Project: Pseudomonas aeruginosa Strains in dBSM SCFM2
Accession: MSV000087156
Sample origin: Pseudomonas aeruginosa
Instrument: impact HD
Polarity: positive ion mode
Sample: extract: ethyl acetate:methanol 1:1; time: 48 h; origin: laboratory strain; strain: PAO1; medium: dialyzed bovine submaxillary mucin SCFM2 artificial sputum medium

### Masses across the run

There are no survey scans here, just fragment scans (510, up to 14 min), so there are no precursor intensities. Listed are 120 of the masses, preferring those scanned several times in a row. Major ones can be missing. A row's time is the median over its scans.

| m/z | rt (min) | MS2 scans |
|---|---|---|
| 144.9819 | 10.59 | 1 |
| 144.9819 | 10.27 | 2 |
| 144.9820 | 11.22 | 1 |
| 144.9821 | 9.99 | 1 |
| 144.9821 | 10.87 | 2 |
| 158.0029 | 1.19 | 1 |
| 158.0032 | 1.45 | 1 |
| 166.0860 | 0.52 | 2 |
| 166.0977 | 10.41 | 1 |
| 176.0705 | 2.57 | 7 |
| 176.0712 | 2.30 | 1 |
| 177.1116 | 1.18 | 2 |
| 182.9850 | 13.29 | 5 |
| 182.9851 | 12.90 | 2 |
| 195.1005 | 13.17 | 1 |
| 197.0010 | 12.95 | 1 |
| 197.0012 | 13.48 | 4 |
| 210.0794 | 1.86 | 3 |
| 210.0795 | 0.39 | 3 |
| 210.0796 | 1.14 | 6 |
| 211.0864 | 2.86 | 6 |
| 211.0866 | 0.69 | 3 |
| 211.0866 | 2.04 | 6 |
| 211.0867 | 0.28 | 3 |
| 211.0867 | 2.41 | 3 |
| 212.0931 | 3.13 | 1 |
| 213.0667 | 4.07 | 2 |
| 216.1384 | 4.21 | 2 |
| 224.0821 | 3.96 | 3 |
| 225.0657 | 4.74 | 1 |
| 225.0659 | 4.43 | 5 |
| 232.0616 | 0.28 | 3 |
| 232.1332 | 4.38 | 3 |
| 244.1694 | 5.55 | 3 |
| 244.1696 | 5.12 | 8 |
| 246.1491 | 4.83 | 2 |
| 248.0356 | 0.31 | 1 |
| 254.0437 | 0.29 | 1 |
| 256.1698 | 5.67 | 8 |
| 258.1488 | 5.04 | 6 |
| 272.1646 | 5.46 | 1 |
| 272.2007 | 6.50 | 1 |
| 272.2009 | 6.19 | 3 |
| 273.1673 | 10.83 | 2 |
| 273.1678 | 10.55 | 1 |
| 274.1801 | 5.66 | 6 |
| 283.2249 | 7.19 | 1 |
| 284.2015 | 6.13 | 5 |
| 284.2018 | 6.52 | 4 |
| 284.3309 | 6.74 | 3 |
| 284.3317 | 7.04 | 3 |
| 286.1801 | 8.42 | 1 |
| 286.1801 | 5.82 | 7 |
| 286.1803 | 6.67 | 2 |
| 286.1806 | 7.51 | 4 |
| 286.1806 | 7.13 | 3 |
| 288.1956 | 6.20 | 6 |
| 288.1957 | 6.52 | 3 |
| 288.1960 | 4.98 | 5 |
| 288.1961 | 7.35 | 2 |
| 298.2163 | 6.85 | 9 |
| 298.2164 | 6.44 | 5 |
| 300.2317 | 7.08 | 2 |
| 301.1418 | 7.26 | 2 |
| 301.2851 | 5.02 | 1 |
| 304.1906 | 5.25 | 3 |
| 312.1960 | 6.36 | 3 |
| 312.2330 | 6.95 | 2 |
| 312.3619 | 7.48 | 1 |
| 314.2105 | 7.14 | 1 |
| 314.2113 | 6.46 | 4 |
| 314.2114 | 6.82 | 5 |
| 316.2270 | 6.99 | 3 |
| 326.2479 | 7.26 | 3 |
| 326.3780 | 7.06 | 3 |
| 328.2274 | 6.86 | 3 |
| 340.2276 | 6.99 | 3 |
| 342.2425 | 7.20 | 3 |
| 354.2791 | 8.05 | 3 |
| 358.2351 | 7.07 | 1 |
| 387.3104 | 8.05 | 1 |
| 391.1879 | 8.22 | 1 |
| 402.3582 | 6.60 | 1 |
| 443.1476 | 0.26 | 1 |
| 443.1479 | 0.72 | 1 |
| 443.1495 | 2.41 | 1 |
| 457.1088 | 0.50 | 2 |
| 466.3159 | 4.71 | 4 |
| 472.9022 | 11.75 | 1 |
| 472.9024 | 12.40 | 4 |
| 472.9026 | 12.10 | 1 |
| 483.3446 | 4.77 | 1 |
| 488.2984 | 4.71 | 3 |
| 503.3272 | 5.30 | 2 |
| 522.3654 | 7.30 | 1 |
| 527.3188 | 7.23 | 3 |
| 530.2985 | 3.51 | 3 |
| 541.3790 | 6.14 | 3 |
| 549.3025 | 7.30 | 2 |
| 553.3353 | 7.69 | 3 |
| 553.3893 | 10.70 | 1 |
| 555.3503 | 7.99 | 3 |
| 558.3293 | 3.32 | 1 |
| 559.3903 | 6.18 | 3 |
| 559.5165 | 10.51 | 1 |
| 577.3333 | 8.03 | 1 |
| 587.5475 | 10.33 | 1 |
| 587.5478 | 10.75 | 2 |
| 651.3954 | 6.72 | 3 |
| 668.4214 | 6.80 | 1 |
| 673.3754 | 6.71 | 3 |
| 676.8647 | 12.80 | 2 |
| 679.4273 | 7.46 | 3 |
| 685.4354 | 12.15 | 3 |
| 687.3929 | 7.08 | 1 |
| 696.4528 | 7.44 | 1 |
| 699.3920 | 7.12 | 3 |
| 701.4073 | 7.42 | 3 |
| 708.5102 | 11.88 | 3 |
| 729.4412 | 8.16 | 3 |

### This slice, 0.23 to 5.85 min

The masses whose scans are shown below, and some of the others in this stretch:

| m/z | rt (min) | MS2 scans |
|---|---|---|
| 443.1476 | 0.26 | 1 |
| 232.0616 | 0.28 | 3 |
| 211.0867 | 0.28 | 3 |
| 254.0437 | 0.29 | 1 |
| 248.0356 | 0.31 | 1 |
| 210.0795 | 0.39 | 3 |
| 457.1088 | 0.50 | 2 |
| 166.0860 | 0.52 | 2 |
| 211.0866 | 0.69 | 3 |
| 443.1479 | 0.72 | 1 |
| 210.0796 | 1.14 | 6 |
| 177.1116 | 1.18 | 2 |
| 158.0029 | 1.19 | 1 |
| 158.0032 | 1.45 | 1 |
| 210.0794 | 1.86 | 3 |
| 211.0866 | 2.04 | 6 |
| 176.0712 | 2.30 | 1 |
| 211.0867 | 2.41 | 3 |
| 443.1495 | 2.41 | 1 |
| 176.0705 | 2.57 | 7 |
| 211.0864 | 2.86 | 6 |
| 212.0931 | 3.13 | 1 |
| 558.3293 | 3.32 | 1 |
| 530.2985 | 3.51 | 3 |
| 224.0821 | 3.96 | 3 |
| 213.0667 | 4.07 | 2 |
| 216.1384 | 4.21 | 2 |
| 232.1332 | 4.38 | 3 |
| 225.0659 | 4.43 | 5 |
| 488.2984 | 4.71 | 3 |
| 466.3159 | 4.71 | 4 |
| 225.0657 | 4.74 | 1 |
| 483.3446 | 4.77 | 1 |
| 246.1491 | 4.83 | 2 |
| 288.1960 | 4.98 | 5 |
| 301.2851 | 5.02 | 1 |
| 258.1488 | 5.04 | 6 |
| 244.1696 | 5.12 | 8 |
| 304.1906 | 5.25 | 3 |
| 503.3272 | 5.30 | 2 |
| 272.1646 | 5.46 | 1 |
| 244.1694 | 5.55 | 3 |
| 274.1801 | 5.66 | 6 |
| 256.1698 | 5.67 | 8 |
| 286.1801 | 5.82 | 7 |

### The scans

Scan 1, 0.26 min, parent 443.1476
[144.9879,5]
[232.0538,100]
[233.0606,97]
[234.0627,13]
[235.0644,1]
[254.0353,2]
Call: The ion is C26H20N4NaO2+. This ion alone may not settle the call.

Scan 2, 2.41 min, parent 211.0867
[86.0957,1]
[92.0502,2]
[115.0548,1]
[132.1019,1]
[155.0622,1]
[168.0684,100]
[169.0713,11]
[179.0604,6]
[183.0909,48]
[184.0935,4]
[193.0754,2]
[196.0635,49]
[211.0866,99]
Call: [M+H]+ of Pyocyanin (C13H10N2O); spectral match. Cn1c2cccc(=O)c-2nc2ccccc21. Class: Organoheterocyclic compounds / Diazanaphthalenes.
Fragment ions:
- 168.0684: C11H8N2+•
- 183.0909: C12H11N2+
- 193.0754: C13H9N2+
- 196.0635: C12H8N2O+•
- 211.0866: C13H11N2O+ precursor

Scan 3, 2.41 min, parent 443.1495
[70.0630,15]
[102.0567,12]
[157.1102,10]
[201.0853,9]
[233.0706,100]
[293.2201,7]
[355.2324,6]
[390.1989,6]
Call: Comes out with scan 2, and the two masses fit one molecule, C13H10N2O, as [M+H]+ there and [2M+Na]+ here. Likely Pyocyanin, C[n+]1c2ccccc2nc2c([O-])cccc21 (C13H10N2O, [2M+Na]+). This ion alone may not settle the call.
Fragment ions:
- 233.0706: C15H9N2O+

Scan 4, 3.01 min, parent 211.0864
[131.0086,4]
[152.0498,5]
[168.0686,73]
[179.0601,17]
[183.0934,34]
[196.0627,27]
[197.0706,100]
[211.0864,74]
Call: Tentatively Pyocyanin, C[n+]1c2ccccc2nc2c([O-])cccc21 (C13H10N2O, [M+H]+). Class: Diazanaphthalenes.
Fragment ions:
- 152.0498: C11H6N+
- 168.0686: C11H8N2+•
- 179.0601: C12H7N2+
- 196.0627: C12H8N2O+•
- 197.0706: C12H9N2O+
- 211.0864: C13H11N2O+ precursor
Candidates for C13H10N2O [M+H]+, with the chance of each:
- Pyocyanin, C[n+]1c2ccccc2nc2c([O-])cccc21 0.63
- not listed 0.37

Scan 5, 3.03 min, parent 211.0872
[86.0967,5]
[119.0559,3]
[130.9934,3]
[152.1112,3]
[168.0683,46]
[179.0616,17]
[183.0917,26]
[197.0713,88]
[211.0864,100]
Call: Tentatively Pyocyanin, C[n+]1c2ccccc2nc2c([O-])cccc21 (C13H10N2O, [M+H]+). Class: Diazanaphthalenes.
Fragment ions:
- 168.0683: C11H8N2+•
- 183.0917: C12H11N2+
- 197.0713: C12H9N2O+
- 211.0864: C13H11N2O+ precursor
Candidates for C13H10N2O [M+H]+, with the chance of each:
- Pyocyanin, C[n+]1c2ccccc2nc2c([O-])cccc21 0.63
- not listed 0.37

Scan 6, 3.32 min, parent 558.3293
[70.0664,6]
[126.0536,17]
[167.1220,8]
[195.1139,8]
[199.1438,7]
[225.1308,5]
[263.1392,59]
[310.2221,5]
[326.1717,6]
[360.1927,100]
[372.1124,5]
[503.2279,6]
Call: Likely CC(C)C(N)C(=O)NC(C(=O)N1CCCC1C(=O)N1CCCC1C(=O)NC(Cc1ccccc1)C(=O)O)C(C)C or a close isomer (C29H43N5O6, [M+H]+). Class: Polypeptides.
Fragment ions:
- 126.0536: C4H6N4O+•
- 199.1438: C10H19N2O2+
- 263.1392: C14H19N2O3+
- 360.1927: C21H28O5+•

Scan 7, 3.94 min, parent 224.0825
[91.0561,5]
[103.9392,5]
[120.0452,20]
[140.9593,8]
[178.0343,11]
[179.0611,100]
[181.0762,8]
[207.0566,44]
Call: Tentatively phenazine-1-carboxamide, NC(=O)c1cccc2nc3ccccc3nc12 (C13H9N3O, [M+H]+). This scan alone may not settle the call.
Fragment ions:
- 179.0611: C12H7N2+
- 181.0762: C12H9N2+
Candidates for C13H9N3O [M+H]+, with the chance of each:
- phenazine-1-carboxamide, NC(=O)c1cccc2nc3ccccc3nc12 0.69
- not listed 0.31

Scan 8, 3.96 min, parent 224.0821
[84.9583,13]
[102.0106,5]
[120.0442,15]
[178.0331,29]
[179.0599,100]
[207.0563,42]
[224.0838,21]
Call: Likely phenazine-1-carboxamide, NC(=O)c1cccc2nc3ccccc3nc12 (C13H9N3O, [M+H]+). Class: Diazanaphthalenes.
Fragment ions:
- 120.0442: C7H6NO+
- 179.0599: C12H7N2+
- 224.0838: C13H10N3O+ precursor
Candidates for C13H9N3O [M+H]+, with the chance of each:
- phenazine-1-carboxamide, NC(=O)c1cccc2nc3ccccc3nc12 0.86
- not listed 0.14

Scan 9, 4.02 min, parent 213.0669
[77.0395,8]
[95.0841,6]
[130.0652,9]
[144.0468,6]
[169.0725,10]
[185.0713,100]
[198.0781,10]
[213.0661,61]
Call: Neutral losses: CO to 185.0713. Low-mass fragments fit 130.0652 C9H8N+.

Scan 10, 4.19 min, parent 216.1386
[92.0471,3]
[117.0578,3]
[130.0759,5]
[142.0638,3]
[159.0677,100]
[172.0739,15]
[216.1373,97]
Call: [M+H]+ of C14H17NO; a weak lead is Pseudane V, CCCCCc1cc(=O)c2ccccc2[nH]1 or something close to it.
Fragment ions:
- 159.0677: C10H9NO+•
- 216.1373: C14H18NO+ precursor
Candidates for C14H17NO [M+H]+, with the chance of each:
- Pseudane V, CCCCCc1cc(=O)c2ccccc2[nH]1 0.50
- 2-isopentylquinoline-4-one, CC(C)CCc1cc(=O)c2ccccc2[nH]1 0.08
- not listed 0.42

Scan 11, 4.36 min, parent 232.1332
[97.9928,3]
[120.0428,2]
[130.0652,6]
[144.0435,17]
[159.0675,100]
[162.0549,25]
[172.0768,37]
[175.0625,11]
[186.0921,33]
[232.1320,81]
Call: Tentatively 1-hydroxy-2-pentylquinolin-4-one, CCCCCc1cc(=O)c2ccccc2n1O (C14H17NO2, [M+H]+). Class: Quinolines and derivatives.
Fragment ions:
- 130.0652: C9H8N+
- 144.0435: C9H6NO+
- 159.0675: C10H9NO+•
- 162.0549: C9H8NO2+
- 175.0625: C10H9NO2+•
- 186.0921: C12H12NO+
- 232.1320: C14H18NO2+ precursor
Candidates for C14H17NO2 [M+H]+, with the chance of each:
- 1-hydroxy-2-pentylquinolin-4-one, CCCCCc1cc(=O)c2ccccc2n1O 0.58
- not listed 0.42

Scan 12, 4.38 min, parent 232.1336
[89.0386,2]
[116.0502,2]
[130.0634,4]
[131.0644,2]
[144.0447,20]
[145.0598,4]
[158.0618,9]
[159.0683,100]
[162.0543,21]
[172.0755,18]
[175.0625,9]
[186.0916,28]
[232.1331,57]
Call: Tentatively 1-hydroxy-2-pentylquinolin-4-one, CCCCCc1cc(=O)c2ccccc2n1O (C14H17NO2, [M+H]+). Class: Quinolines and derivatives.
Fragment ions:
- 144.0447: C9H6NO+
- 159.0683: C10H9NO+•
- 162.0543: C9H8NO2+
- 172.0755: C11H10NO+
- 186.0916: C12H12NO+
- 232.1331: C14H18NO2+ precursor
Candidates for C14H17NO2 [M+H]+, with the chance of each:
- 1-hydroxy-2-pentylquinolin-4-one, CCCCCc1cc(=O)c2ccccc2n1O 0.58
- not listed 0.42

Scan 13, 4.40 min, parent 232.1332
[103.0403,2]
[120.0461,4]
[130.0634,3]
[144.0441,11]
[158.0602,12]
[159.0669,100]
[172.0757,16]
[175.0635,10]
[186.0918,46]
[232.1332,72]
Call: Tentatively 1-hydroxy-2-pentylquinolin-4-one, CCCCCc1cc(=O)c2ccccc2n1O (C14H17NO2, [M+H]+). Class: Quinolines and derivatives.
Fragment ions:
- 144.0441: C9H6NO+
- 158.0602: C10H8NO+
- 159.0669: C10H9NO+•
- 172.0757: C11H10NO+
- 175.0635: C10H9NO2+•
- 186.0918: C12H12NO+
- 232.1332: C14H18NO2+ precursor
Candidates for C14H17NO2 [M+H]+, with the chance of each:
- 1-hydroxy-2-pentylquinolin-4-one, CCCCCc1cc(=O)c2ccccc2n1O 0.57
- not listed 0.43

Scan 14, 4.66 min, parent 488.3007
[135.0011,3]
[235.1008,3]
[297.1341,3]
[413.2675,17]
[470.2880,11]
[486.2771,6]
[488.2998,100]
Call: Best ion formula, uncertain: C28H42NO6+.
Fragment ions:
- 413.2675: C26H37O4+
- 470.2880: C28H40NO5+
- 488.2998: C28H42NO6+ precursor

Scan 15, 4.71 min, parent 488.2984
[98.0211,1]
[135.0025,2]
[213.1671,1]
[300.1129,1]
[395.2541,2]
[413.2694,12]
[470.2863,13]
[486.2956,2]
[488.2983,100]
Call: Likely glycocholic acid, CC(CCC(=O)NCC(=O)O)C1CCC2C3C(O)CC4CC(O)CCC4(C)C3CC(O)C12C or a close isomer (C26H43NO6, [M+Na]+). Class: Steroids and steroid derivatives.
Fragment ions:
- 98.0211: C2H5NNaO2+
- 395.2541: C24H36NaO3+
- 413.2694: C26H37O4+
- 470.2863: C26H41NNaO5+
Candidates for C26H43NO6 [M+Na]+, with the chance of each:
- glycocholic acid, CC(CCC(=O)NCC(=O)O)C1CCC2C3C(O)CC4CC(O)CCC4(C)C3CC(O)C12C 0.36
- CC(CCC(=O)NCC(=O)O)C1CCC2C3CC(O)C4CC(O)CCC4(C)C3CC(O)C12C 0.11
- CC(CCC(=O)NCC(=O)O)C1CCC2C3(O)CCC4CC(O)CCC4(C)C3CC(O)C12C 0.05
- not listed 0.48

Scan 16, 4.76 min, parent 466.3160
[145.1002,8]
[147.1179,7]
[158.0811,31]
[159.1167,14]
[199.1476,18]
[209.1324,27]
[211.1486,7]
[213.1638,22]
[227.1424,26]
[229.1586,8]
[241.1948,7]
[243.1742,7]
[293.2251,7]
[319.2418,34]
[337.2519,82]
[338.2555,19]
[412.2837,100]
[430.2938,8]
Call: Elutes with scan 15, and the two masses fit one molecule, C26H43NO6, as [M+Na]+ there and [M+H]+ here. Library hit: glycocholic acid; C26H43NO6; [M+H]+; CC12C(O)CC3C(C(O)CC4CC(O)CCC43C)C1CCC2C(C)CCC(=O)NCC(=O)O. Class: Lipids and lipid-like molecules / Steroids and steroid derivatives.
Fragment ions:
- 145.1002: C11H13+
- 158.0811: C7H12NO3+
- 159.1167: C12H15+
- 199.1476: C15H19+
- 209.1324: C16H17+
- 211.1486: C16H19+
- 213.1638: C16H21+
- 227.1424: C16H19O+
- 229.1586: C16H21O+
- 241.1948: C18H25+
- 243.1742: C17H23O+
- 319.2418: C24H31+
- 337.2519: C24H33O+
- 412.2837: C26H38NO3+
- 430.2938: C26H40NO4+

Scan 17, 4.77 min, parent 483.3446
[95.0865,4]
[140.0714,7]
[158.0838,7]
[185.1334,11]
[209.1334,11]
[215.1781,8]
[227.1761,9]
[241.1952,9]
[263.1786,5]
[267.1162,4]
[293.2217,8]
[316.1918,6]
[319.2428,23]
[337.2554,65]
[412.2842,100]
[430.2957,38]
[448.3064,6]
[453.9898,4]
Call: Elutes with scan 15, and the two masses fit one molecule, C26H43NO6, as [M+Na]+ there and [M+NH4]+ here. Tentatively glycocholic acid, CC(CCC(=O)NCC(=O)O)C1CCC2C3C(O)CC4CC(O)CCC4(C)C3CC(O)C12C (C26H43NO6, [M+NH4]+). Class: Steroids and steroid derivatives.
Fragment ions:
- 227.1761: C12H23N2O2+
- 241.1952: C18H25+
- 263.1786: C20H23+
- 293.2217: C17H29N2O2+
- 319.2428: C24H31+
- 412.2842: C26H38NO3+
- 430.2957: C26H40NO4+
- 448.3064: C26H42NO5+
Candidates for C26H43NO6 [M+NH4]+, with the chance of each:
- glycocholic acid, CC(CCC(=O)NCC(=O)O)C1CCC2C3C(O)CC4CC(O)CCC4(C)C3CC(O)C12C 0.67
- glycohyocholic acid, CC(CCC(=O)NCC(=O)O)C1CCC2C3C(O)C(O)C4CC(O)CCC4(C)C3CCC12C 0.05
- not listed 0.28

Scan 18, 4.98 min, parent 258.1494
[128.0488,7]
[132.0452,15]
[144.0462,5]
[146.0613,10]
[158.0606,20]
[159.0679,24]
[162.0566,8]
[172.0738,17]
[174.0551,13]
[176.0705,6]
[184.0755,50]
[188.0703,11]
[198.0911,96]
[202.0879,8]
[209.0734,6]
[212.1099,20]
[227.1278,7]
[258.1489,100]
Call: Candidate ion formulas, none certain: C16H20NO2+ 0.63. If right, neutral C16H19NO2, [M+H]+. Assuming C16H20NO2+: fragments: 198.0911 C13H12NO+, 188.0703 C11H10NO2+, 184.0755 C12H10NO+, 176.0705 C10H10NO2+, 174.0551 C10H8NO2+, 158.0606 C10H8NO+, 128.0488 C9H6N+.

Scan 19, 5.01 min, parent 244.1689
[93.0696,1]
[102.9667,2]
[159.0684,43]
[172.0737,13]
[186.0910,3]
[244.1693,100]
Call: C16H22NO+; most likely C16H21NO as [M+H]+. No structure assigned. Class: Quinolines and derivatives.
Fragment ions:
- 159.0684: C10H9NO+•
- 186.0910: C12H12NO+
- 244.1693: C16H22NO+ precursor

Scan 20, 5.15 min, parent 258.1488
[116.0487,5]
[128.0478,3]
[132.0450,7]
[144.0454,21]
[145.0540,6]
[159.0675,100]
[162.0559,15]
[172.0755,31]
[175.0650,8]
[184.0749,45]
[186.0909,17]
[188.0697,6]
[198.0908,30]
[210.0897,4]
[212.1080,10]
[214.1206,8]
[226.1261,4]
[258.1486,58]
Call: Candidate ion formulas, none certain: C16H20NO2+ 0.95. If right, neutral C16H19NO2, [M+H]+. Assuming C16H20NO2+: assigned ions: 198.0908 C13H12NO+, 188.0697 C11H10NO2+, 186.0909 C12H12NO+, 184.0749 C12H10NO+, 172.0755 C11H10NO+, 132.0450 C8H6NO+, 116.0487 C8H6N+.

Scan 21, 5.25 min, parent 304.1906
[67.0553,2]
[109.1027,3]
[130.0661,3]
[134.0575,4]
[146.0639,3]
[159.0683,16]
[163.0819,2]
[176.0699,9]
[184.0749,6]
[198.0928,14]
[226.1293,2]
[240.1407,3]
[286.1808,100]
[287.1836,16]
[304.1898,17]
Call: The ion is C18H26NO3+. Class: Quinolines and derivatives. This scan alone may not settle the call.
Fragment ions:
- 159.0683: C10H9NO+•
- 176.0699: C10H10NO2+
- 286.1808: C18H24NO2+
- 304.1898: C18H26NO3+ precursor

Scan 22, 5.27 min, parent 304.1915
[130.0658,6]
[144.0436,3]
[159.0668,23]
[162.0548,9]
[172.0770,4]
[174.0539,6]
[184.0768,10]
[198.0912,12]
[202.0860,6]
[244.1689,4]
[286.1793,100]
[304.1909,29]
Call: Best ion formula, uncertain: C18H26NO3+.
Fragment ions:
- 130.0658: C9H8N+
- 159.0668: C10H9NO+•
- 162.0548: C9H8NO2+
- 174.0539: C10H8NO2+
- 202.0860: C12H12NO2+
- 244.1689: C16H22NO+
- 286.1793: C18H24NO2+
- 304.1909: C18H26NO3+ precursor

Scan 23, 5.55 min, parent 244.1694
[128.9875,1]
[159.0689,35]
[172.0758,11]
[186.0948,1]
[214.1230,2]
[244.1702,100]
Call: The ion is C16H22NO+. This scan alone may not settle the call.

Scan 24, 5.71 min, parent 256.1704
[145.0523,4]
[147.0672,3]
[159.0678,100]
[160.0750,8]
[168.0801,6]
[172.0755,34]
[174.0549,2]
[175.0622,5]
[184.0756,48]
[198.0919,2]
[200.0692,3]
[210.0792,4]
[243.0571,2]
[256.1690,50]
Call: Candidate ion formulas, none certain: C17H22NO+ 0.65. If right, neutral C17H21NO, [M+H]+. Assuming C17H22NO+: assigned ions: 184.0756 C12H10NO+, 172.0755 C11H10NO+, 168.0801 C12H10N+, 160.0750 C10H10NO+.

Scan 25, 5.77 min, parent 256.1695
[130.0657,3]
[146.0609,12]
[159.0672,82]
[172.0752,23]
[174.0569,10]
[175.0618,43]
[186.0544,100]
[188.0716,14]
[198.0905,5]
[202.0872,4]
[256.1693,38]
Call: Probably not a sample metabolite as such: calcium adduct ion, CaC13H28O2+.

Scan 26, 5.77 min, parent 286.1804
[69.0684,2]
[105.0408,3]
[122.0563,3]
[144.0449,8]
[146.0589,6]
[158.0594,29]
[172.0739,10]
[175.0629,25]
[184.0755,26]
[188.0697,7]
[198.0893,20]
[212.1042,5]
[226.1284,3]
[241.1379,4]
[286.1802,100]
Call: Candidate ion formulas, none certain: C18H24NO2+ 0.79. If right, neutral C18H23NO2, [M+H]+. Assuming C18H24NO2+: peaks explained: 188.0697 C11H10NO2+, 184.0755 C12H10NO+, 158.0594 C10H8NO+, 146.0589 C9H8NO+, 144.0449 C9H6NO+.

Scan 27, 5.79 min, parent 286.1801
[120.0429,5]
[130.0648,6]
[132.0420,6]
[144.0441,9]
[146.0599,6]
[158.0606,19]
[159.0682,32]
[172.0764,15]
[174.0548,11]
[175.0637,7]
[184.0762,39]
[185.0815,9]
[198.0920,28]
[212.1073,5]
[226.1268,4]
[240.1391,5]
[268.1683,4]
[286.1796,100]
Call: Neutral losses: H2O to 268.1683, C2H6O to 240.1391. Low-mass fragments fit 130.0648 C9H8N+.

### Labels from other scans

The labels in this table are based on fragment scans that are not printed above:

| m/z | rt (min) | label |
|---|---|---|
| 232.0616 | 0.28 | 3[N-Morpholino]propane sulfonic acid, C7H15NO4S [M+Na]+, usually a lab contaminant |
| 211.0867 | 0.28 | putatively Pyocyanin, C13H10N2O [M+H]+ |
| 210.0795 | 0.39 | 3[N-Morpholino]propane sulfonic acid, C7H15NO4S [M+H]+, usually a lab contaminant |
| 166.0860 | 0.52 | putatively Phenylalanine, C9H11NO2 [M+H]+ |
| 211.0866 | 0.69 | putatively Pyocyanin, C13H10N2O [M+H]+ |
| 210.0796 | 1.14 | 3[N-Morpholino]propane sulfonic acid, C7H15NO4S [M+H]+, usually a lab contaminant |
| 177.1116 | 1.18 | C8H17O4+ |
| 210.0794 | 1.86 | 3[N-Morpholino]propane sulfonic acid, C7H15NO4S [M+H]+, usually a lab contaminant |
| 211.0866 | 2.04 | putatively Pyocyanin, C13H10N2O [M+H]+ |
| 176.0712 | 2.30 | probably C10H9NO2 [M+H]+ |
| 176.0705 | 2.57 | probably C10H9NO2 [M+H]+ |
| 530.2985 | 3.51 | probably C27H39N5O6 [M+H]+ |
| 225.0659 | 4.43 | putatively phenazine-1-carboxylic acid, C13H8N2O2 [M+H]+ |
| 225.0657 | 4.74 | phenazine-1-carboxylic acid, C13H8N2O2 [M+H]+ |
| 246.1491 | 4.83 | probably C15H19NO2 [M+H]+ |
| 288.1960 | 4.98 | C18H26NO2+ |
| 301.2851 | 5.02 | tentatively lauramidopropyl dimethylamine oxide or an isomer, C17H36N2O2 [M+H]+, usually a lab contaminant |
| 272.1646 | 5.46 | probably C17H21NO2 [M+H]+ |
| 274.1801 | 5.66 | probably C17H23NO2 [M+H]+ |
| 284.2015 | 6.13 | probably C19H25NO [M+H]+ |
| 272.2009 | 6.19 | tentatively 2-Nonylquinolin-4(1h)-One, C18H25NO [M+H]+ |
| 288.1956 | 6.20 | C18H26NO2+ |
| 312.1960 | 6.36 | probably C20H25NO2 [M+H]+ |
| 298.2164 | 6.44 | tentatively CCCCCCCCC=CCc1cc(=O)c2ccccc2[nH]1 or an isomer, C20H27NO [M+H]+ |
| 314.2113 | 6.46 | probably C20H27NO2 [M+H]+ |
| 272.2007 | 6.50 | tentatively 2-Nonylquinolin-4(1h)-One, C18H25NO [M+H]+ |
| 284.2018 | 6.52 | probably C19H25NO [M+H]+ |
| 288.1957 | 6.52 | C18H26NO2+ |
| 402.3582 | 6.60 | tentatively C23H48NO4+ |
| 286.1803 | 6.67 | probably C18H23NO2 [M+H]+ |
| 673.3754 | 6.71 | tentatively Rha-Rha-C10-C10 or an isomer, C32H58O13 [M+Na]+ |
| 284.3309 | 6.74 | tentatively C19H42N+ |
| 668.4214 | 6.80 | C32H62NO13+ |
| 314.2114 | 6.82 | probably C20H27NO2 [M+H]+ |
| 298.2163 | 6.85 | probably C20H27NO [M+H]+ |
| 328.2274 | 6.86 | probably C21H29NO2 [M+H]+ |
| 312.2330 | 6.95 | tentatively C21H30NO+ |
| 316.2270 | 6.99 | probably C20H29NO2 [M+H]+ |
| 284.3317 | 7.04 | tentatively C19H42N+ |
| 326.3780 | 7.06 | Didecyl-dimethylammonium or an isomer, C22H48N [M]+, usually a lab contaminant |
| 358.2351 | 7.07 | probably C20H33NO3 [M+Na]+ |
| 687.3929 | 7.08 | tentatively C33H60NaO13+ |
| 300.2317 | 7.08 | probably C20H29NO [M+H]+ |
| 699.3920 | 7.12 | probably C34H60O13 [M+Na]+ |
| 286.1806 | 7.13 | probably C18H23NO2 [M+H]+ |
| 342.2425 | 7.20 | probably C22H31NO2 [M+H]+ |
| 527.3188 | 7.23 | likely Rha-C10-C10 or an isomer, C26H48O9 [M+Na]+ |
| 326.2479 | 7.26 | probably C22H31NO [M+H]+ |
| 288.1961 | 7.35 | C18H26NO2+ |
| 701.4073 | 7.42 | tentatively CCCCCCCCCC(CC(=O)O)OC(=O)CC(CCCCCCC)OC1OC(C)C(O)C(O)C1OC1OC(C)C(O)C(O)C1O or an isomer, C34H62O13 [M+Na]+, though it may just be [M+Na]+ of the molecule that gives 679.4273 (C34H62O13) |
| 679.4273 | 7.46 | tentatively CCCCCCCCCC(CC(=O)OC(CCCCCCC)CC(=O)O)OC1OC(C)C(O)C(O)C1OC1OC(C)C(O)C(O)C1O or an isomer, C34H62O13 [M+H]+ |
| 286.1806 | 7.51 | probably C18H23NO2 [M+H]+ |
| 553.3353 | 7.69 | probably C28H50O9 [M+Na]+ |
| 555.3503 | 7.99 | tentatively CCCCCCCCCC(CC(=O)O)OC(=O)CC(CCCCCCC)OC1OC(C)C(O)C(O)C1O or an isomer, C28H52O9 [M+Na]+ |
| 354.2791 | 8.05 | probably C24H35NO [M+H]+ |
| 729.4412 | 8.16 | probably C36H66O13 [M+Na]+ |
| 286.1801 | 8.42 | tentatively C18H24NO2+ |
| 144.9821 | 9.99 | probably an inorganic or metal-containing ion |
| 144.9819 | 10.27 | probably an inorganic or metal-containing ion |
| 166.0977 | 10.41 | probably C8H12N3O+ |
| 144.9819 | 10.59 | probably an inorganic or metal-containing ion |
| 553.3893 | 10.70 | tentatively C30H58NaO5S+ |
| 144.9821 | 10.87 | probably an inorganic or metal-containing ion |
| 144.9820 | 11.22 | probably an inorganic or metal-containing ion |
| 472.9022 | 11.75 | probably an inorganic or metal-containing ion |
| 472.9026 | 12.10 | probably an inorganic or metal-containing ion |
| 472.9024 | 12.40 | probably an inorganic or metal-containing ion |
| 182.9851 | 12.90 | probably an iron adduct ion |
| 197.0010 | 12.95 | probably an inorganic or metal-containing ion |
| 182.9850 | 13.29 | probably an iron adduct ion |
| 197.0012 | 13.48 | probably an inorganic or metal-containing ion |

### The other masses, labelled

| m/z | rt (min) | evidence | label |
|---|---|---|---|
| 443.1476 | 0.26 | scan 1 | probably C26H20N4NaO2+ |
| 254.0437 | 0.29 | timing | probably [M+2Na-H]+ of the molecule that gives 232.0616 (3[N-Morpholino]propane sulfonic acid), usually a lab contaminant |
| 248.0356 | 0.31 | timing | probably [M+K]+ of the molecule that gives 210.0795 (3[N-Morpholino]propane sulfonic acid), usually a lab contaminant |
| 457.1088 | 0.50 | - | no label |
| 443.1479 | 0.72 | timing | probably [2M+Na]+ of the molecule that gives 211.0866 (putatively Pyocyanin) |
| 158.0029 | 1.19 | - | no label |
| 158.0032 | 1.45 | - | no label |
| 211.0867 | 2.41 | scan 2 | putatively Pyocyanin, C13H10N2O [M+H]+ |
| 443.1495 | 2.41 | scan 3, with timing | probably [2M+Na]+ of the molecule that gives 211.0867 (putatively Pyocyanin) |
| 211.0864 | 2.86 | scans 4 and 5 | tentatively Pyocyanin, C13H10N2O [M+H]+ |
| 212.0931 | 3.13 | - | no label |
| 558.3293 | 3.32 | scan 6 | likely CC(C)C(N)C(=O)NC(C(=O)N1CCCC1C(=O)N1CCCC1C(=O)NC(Cc1ccccc1)C(=O)O)C(C)C or an isomer, C29H43N5O6 [M+H]+ |
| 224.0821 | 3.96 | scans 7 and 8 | likely phenazine-1-carboxamide, C13H9N3O [M+H]+ |
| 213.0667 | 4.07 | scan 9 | no label |
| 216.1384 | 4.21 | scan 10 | tentatively Pseudane V or an isomer, C14H17NO [M+H]+ |
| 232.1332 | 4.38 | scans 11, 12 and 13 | tentatively 1-hydroxy-2-pentylquinolin-4-one, C14H17NO2 [M+H]+ |
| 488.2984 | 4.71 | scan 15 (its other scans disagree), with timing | probably [M+Na]+ of the molecule that gives 466.3159 (putatively glycocholic acid) |
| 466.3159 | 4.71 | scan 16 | putatively glycocholic acid, C26H43NO6 [M+H]+ |
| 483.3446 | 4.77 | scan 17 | tentatively glycocholic acid, C26H43NO6 [M+NH4]+ |
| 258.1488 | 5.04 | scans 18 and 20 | no label |
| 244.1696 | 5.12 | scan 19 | probably C16H21NO [M+H]+ |
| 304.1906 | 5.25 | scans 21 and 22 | probably C18H26NO3+ |
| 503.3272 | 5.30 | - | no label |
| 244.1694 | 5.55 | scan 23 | probably C16H22NO+ |
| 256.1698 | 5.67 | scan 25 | probably a calcium adduct ion |
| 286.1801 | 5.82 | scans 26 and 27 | no label |
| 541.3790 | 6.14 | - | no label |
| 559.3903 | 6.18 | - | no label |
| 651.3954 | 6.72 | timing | probably [M+H]+ of the molecule that gives 673.3754 (tentatively Rha-Rha-C10-C10 or an isomer) |
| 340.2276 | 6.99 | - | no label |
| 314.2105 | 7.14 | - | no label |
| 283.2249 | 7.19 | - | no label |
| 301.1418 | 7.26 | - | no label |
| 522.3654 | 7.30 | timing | probably [M+NH4]+ of the molecule that gives 527.3188 (likely Rha-C10-C10 or an isomer) |
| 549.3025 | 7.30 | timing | probably [M+2Na-H]+ of the molecule that gives 527.3188 (likely Rha-C10-C10 or an isomer) |
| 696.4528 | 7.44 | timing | probably [M+NH4]+ of the molecule that gives 679.4273 (C34H62O13) |
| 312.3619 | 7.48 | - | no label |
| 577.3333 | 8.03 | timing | probably [M+2Na-H]+ of the molecule that gives 555.3503 (C28H52O9) |
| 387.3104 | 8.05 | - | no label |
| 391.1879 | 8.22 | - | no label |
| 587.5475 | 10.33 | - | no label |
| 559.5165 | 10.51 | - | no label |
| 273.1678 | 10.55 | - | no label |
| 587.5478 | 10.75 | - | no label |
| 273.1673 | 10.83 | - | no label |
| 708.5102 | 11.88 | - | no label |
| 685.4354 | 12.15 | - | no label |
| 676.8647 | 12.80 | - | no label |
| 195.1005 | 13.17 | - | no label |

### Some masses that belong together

- At 0.28 min, 2 masses probably come from one molecule, 3[N-Morpholino]propane sulfonic acid (C7H15NO4S), usually a lab contaminant: 232.0616 [M+Na]+ and 254.0437 [M+2Na-H]+.
- At 0.39 min, 2 masses probably come from one molecule, 3[N-Morpholino]propane sulfonic acid (C7H15NO4S), usually a lab contaminant: 210.0795 [M+H]+ and 248.0356 [M+K]+.
- At 0.69 min, 2 masses probably come from one molecule, putatively Pyocyanin (C13H10N2O): 211.0866 [M+H]+ and 443.1479 [2M+Na]+.
- At 2.41 min, 2 masses probably come from one molecule, putatively Pyocyanin (C13H10N2O): 211.0867 [M+H]+ and 443.1495 [2M+Na]+.
- At 4.71 min, 2 masses probably come from one molecule, putatively glycocholic acid (C26H43NO6): 466.3159 [M+H]+ and 488.2984 [M+Na]+.
- At 6.71 min, 2 masses probably come from one molecule, tentatively Rha-Rha-C10-C10 or an isomer (C32H58O13): 673.3754 [M+Na]+ and 651.3954 [M+H]+.
- At 7.23 min, 3 masses probably come from one molecule, likely Rha-C10-C10 or an isomer (C26H48O9): 527.3188 [M+Na]+, 522.3654 [M+NH4]+ and 549.3025 [M+2Na-H]+.
- At 7.46 min, 2 masses probably come from one molecule, tentatively CCCCCCCCCC(CC(=O)OC(CCCCCCC)CC(=O)O)OC1OC(C)C(O)C(O)C1OC1OC(C)C(O)C(O)C1O or an isomer (C34H62O13): 679.4273 [M+H]+ and 696.4528 [M+NH4]+.
- At 7.99 min, 2 masses probably come from one molecule, tentatively CCCCCCCCCC(CC(=O)O)OC(=O)CC(CCCCCCC)OC1OC(C)C(O)C(O)C1O or an isomer (C28H52O9): 555.3503 [M+Na]+ and 577.3333 [M+2Na-H]+.